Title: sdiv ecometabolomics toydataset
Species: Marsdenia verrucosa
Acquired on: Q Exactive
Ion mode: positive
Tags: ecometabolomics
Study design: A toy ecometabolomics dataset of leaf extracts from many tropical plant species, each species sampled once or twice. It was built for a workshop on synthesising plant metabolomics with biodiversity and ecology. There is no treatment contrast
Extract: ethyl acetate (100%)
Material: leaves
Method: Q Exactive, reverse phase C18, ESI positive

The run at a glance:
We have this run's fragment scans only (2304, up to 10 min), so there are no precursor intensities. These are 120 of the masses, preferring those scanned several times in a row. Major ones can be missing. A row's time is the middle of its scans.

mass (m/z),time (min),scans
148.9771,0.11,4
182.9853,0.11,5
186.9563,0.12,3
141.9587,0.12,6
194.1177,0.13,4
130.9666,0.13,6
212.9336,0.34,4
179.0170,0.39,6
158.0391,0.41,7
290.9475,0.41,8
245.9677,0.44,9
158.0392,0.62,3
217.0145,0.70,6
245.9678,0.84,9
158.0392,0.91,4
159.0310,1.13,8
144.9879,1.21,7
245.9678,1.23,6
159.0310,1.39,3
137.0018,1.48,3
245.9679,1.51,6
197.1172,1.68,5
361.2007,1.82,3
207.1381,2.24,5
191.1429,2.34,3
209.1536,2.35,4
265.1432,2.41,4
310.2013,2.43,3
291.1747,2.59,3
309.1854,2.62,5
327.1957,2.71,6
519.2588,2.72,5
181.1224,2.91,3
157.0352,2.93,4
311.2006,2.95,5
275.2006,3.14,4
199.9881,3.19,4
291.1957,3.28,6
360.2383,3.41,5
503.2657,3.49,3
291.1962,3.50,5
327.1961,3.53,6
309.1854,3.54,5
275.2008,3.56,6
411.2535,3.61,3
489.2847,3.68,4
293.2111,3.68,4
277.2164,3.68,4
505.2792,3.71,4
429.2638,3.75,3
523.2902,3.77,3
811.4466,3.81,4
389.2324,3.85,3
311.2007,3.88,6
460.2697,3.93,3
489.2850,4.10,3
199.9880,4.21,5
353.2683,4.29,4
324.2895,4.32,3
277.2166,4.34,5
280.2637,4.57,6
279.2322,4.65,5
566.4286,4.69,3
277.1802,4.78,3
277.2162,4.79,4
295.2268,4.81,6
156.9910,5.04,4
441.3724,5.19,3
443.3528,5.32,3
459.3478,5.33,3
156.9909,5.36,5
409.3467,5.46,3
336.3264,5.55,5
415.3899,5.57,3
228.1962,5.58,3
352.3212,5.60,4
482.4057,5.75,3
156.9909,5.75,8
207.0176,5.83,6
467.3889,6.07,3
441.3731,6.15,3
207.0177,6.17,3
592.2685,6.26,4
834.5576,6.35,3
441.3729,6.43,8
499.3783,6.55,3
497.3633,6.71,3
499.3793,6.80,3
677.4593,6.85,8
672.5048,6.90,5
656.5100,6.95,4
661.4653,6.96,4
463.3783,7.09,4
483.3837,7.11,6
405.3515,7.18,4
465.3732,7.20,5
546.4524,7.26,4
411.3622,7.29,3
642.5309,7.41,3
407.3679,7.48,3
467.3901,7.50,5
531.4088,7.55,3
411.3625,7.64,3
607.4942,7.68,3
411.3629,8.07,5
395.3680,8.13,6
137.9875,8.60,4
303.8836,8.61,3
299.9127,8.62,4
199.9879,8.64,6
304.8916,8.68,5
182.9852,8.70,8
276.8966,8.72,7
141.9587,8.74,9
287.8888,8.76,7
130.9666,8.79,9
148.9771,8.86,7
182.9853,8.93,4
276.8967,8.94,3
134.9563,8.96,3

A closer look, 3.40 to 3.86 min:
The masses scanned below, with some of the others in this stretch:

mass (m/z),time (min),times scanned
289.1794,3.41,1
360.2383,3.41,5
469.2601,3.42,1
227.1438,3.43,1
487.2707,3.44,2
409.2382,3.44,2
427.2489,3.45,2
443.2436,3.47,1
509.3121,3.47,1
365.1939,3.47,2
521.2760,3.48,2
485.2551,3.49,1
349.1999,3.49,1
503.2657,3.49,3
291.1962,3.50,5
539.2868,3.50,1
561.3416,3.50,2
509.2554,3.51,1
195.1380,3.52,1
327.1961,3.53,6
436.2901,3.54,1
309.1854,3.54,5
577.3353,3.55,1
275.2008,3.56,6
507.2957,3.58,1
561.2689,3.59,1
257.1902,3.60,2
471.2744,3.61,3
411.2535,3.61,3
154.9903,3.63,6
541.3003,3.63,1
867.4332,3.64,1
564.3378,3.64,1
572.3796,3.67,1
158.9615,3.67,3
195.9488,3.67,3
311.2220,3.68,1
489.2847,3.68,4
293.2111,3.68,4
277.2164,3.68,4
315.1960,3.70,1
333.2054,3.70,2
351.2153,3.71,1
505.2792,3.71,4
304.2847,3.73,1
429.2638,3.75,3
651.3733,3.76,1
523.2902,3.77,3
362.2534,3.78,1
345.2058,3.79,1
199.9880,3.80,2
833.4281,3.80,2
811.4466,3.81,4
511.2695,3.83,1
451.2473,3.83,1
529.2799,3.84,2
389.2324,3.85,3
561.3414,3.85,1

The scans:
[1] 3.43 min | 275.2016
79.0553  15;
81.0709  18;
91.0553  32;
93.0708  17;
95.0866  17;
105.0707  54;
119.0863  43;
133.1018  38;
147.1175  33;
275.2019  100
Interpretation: Low-mass fragments fit 147.1175 C11H15+, 119.0863 C9H11+, 105.0707 C8H9+, 91.0553 C7H7+, 81.0709 C6H9+. Commonly read as 91.0553 (benzyl or tropylium), though other structures fit.

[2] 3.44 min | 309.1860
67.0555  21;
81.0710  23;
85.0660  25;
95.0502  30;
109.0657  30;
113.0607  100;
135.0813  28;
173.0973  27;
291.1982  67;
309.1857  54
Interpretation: Tentative composition C21H25O2+.
Ranked candidates for C21H24O2 [M+H]+:
Tosagestin, C#CC1(O)C=CC2C3CCC4=CC(=O)CCC4C3C(=C)CC21C 0.25
none of these 0.75

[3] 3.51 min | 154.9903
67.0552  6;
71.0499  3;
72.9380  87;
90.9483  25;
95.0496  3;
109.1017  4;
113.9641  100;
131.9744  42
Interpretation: Reads as inorganic or metal-containing ion.

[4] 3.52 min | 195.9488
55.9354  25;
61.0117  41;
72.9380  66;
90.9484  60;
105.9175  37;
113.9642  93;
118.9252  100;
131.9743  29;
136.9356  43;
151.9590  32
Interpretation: Reads as inorganic or metal-containing ion.

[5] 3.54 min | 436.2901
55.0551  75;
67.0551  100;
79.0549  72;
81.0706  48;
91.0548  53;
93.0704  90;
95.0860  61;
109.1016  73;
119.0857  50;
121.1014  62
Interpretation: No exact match. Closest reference: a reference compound, CC(O)C=CC1C(C)C(OC2OC(CO)C(O)C(O)C2O)C(O)CC1(C)C ([M+NH4]+ 408.2592), shifted by +28.0313 (+C2H4). Likely C21H38O8, observed as [M+NH4]+. The formula is firmer than the structure.

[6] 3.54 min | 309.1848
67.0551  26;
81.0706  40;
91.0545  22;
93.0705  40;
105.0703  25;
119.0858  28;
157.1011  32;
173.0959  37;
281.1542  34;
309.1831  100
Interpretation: Mass differences fit C2H4 to 281.1542. Low-mass fragments fit 157.1011 C12H13+, 119.0858 C9H11+, 93.0705 C7H9+, 81.0706 C6H9+, 67.0551 C5H7+.

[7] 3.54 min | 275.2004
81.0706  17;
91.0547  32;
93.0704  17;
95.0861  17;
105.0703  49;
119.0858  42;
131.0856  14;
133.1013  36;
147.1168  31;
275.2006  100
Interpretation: Ion formula C18H27O2+; adduct and structure open. Class: Fatty Acyls.

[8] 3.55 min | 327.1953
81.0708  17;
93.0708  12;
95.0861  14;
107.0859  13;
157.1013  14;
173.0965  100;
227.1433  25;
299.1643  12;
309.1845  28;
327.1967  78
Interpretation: Ion formula C21H27O3+; adduct and structure open.

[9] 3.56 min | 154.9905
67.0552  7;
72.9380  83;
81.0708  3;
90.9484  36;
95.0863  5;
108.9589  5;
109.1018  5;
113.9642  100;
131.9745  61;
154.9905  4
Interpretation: Reads as inorganic or metal-containing ion.

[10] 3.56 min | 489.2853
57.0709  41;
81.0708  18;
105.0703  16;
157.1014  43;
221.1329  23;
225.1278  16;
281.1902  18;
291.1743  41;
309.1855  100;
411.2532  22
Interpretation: Ion formula C28H41O7+; adduct and structure open.

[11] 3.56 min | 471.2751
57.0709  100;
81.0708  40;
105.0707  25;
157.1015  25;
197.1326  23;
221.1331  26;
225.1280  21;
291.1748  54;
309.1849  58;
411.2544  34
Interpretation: Mass differences fit C2H4O2 to 411.2544. Tentative composition C28H39O6+.

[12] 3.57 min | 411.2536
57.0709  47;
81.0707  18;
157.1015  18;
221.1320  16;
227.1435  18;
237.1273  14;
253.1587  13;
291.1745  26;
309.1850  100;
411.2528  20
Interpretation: Ion formula C26H35O4+; adduct and structure open.
Ranked candidates:
Hydrocortisone valerate, CCCCC(=O)OC1(C(=O)CO)CCC2C3CCC4=CC(=O)CCC4(C)C3C(O)CC21C as [M+H-2H2O]+ 0.09
CC(OC(=O)C(C)(C)C)C1CCC2=C3C=CC4=CC(=O)CCC4(C=O)C3CCC21C as [M+H]+ 0.08
CCCCC(=O)OC(C=O)=C1CCC2C3CCC4=CC(=O)CCC4(C)C3=CCC12C as [M+H]+ 0.07
CC(C)(C)C(=O)OCC(=O)C1(O)CCC2C3CCC4=CC(=O)CCC4(C)C3C(O)CC21C as [M+H-2H2O]+ 0.07
CC(C)CC(=O)OC(C=O)=C1CCC2C3CCC4=CC(=O)CCC4(C)C3=CCC12C as [M+H]+ 0.05
none of these 0.64

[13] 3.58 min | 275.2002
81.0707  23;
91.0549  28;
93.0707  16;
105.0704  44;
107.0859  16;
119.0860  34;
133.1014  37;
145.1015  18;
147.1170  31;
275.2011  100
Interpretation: Ion formula C18H27O2+; adduct and structure open. Class: Fatty Acyls.

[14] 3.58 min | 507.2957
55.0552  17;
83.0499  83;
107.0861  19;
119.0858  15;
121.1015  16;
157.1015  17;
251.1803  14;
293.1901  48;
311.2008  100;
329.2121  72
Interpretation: Ion C28H43O8+, likely [M+H]+ of C28H42O8; structure open.

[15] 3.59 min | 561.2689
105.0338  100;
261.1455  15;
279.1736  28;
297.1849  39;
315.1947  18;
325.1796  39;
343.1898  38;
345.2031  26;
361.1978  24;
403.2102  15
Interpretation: Ion formula C30H41O10+; adduct and structure open.

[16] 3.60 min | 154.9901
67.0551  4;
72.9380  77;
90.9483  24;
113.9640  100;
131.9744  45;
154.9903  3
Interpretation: Reads as inorganic or metal-containing ion.

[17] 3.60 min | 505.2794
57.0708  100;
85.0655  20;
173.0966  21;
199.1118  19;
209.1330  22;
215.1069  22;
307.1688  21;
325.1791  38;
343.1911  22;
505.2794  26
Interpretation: Ion formula C28H41O8+; adduct and structure open.

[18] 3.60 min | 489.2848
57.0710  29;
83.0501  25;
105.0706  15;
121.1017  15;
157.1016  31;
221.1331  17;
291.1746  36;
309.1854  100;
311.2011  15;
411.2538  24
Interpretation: Ion formula C28H41O7+; adduct and structure open. Class: Steroids and steroid derivatives.

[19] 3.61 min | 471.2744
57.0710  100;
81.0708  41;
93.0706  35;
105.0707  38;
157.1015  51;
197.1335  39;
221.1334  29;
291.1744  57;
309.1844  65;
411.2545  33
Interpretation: Mass differences fit C2H4O2 to 411.2545. Tentative composition C28H39O6+.

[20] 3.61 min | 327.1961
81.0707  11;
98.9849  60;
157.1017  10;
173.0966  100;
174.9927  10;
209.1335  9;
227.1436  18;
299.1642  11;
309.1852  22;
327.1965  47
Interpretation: Ion formula C21H27O3+; adduct and structure open.

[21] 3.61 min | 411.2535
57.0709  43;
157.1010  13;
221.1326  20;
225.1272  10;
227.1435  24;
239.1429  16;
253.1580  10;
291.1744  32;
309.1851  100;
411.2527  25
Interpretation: Ion formula C26H35O4+; adduct and structure open. Class: Steroids and steroid derivatives.

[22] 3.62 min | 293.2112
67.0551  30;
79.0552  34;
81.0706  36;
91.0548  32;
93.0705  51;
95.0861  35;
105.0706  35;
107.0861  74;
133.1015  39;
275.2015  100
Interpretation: Ion formula C18H29O3+; adduct and structure open. Class: Fatty Acyls.

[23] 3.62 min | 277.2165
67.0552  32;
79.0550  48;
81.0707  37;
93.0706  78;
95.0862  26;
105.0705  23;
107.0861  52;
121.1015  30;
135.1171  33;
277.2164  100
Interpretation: Ion formula C18H29O2+; adduct and structure open.

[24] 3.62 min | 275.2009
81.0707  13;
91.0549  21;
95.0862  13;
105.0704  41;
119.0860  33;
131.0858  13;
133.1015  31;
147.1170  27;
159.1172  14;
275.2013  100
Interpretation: Ion formula C18H27O2+; adduct and structure open.

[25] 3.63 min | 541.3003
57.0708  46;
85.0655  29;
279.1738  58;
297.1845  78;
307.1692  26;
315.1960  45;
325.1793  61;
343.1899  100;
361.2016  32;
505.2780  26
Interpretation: Tentative composition C28H45O10+.

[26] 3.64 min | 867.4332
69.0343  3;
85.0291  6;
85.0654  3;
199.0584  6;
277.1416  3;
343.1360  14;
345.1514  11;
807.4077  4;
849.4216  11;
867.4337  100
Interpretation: Tentative composition C50H60N4NaO8+. Another ion of the same compound would help confirm this.

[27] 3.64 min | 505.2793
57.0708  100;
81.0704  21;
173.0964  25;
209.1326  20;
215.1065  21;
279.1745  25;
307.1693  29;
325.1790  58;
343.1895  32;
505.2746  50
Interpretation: Ion formula C28H41O8+; adduct and structure open.

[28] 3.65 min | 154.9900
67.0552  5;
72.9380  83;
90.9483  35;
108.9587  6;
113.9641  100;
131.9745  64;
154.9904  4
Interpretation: Reads as inorganic or metal-containing ion.

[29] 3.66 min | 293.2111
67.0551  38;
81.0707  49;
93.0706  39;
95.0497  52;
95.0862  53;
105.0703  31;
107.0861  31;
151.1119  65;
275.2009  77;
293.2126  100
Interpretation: Ion formula C18H29O3+; adduct and structure open. Class: Fatty Acyls.

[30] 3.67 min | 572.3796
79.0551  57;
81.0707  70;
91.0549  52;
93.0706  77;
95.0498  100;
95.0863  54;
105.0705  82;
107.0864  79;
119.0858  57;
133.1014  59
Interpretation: Ion C30H54NO9+, likely [M+NH4]+ of C30H50O9; structure open.

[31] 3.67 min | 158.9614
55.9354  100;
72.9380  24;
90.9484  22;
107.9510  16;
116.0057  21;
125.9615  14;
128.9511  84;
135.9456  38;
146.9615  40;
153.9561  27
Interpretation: Reads as salt cluster ion.

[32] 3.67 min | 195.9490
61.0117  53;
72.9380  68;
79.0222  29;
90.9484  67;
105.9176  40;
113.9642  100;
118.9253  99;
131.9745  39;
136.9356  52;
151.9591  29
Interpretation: Reads as inorganic or metal-containing ion.

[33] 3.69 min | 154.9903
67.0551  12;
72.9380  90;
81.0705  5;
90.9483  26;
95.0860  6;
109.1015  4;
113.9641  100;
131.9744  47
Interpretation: Reads as inorganic or metal-containing ion.

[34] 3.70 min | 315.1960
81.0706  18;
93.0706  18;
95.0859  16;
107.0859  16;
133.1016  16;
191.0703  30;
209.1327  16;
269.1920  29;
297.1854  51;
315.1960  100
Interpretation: Ion formula C20H27O3+; adduct and structure open.

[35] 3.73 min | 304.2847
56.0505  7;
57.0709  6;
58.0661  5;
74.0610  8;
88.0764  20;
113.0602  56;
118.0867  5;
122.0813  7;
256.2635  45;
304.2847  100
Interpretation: Ion formula C17H38NO3+; adduct and structure open.

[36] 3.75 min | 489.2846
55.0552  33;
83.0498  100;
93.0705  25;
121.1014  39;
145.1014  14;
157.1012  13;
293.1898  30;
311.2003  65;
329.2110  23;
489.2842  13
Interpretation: Ion formula C28H41O7+; adduct and structure open.

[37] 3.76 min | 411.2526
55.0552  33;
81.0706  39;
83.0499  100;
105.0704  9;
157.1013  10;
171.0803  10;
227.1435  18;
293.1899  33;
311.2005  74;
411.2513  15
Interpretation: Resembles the [M+H-H2O]+ spectrum of vibsanin B (CC(C)=CCCC1(C)C=CC(OC(=O)C=C(C)C)C(C)(O)C=CC(=O)C(CO)=CC1, m/z 399.2530); the precursor differs by +C. Ion formula C26H35O4+. The scaffold is a hypothesis.

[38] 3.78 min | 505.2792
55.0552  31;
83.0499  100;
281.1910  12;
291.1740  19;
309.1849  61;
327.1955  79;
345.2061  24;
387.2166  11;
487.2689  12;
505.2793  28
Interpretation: Ion formula C28H41O8+; adduct and structure open.

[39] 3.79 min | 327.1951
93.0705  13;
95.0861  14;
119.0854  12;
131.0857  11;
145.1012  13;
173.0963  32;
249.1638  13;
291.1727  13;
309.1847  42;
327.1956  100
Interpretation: Ion formula C21H27O3+; adduct and structure open.

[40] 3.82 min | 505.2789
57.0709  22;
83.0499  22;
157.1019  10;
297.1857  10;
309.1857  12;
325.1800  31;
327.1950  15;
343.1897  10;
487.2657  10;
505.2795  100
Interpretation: Tentative composition C28H41O8+.

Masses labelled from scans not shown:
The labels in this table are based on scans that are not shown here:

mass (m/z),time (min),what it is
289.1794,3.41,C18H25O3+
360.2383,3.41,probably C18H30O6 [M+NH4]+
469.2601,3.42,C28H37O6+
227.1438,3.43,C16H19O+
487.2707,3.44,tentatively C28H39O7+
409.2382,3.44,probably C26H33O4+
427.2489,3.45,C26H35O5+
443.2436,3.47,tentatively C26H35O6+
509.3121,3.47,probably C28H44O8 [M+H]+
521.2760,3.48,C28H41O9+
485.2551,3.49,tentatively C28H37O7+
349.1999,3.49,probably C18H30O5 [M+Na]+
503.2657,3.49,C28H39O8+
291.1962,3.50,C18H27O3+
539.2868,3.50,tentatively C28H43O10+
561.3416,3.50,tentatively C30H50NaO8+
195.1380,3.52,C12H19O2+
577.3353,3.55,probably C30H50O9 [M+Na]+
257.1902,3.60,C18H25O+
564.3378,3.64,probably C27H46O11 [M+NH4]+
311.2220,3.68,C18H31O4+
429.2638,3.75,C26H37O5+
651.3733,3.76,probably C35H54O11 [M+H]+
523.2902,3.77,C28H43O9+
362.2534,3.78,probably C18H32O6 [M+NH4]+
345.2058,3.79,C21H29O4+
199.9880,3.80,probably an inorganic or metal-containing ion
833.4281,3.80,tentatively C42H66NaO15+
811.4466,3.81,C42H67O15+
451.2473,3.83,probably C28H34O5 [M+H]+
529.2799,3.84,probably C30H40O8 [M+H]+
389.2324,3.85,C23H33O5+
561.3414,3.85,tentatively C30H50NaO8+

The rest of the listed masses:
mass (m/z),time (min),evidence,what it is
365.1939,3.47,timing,probably [M+Na]+ of the molecule that gives 360.2383 (C18H30O6)
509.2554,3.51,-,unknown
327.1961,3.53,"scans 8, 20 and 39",C21H27O3+
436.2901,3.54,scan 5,probably C21H38O8 [M+NH4]+
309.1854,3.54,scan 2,tentatively C21H25O2+
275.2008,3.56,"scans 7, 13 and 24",C18H27O2+
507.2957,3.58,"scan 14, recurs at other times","probably C28H42O8 [M+H]+ (perhaps background, or a peak's tail)"
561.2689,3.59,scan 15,probably C30H41O10+
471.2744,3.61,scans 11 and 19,tentatively C28H39O6+
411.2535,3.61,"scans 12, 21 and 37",C26H35O4+
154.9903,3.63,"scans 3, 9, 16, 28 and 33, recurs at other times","probably an inorganic or metal-containing ion (perhaps background, or a peak's tail)"
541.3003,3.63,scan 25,tentatively C28H45O10+
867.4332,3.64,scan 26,tentatively C50H60N4NaO8+
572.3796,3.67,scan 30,probably C30H50O9 [M+NH4]+
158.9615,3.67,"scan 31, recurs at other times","probably a salt cluster ion (perhaps background, or a peak's tail)"
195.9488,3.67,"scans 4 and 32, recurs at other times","probably an inorganic or metal-containing ion (perhaps background, or a peak's tail)"
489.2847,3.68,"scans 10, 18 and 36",C28H41O7+
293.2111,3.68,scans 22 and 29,C18H29O3+
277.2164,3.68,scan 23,C18H29O2+
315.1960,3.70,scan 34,C20H27O3+
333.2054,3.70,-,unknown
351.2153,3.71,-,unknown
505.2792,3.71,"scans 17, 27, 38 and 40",C28H41O8+
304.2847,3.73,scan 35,C17H38NO3+
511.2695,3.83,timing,probably [M+H-H2O]+ of the molecule that gives 529.2799 (C30H40O8)

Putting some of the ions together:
- At 3.41 min, 2 masses probably come from one molecule, C18H30O6: 360.2383 [M+NH4]+ and 365.1939 [M+Na]+.
- At 3.84 min, 2 masses probably come from one molecule, C30H40O8: 529.2799 [M+H]+ and 511.2695 [M+H-H2O]+.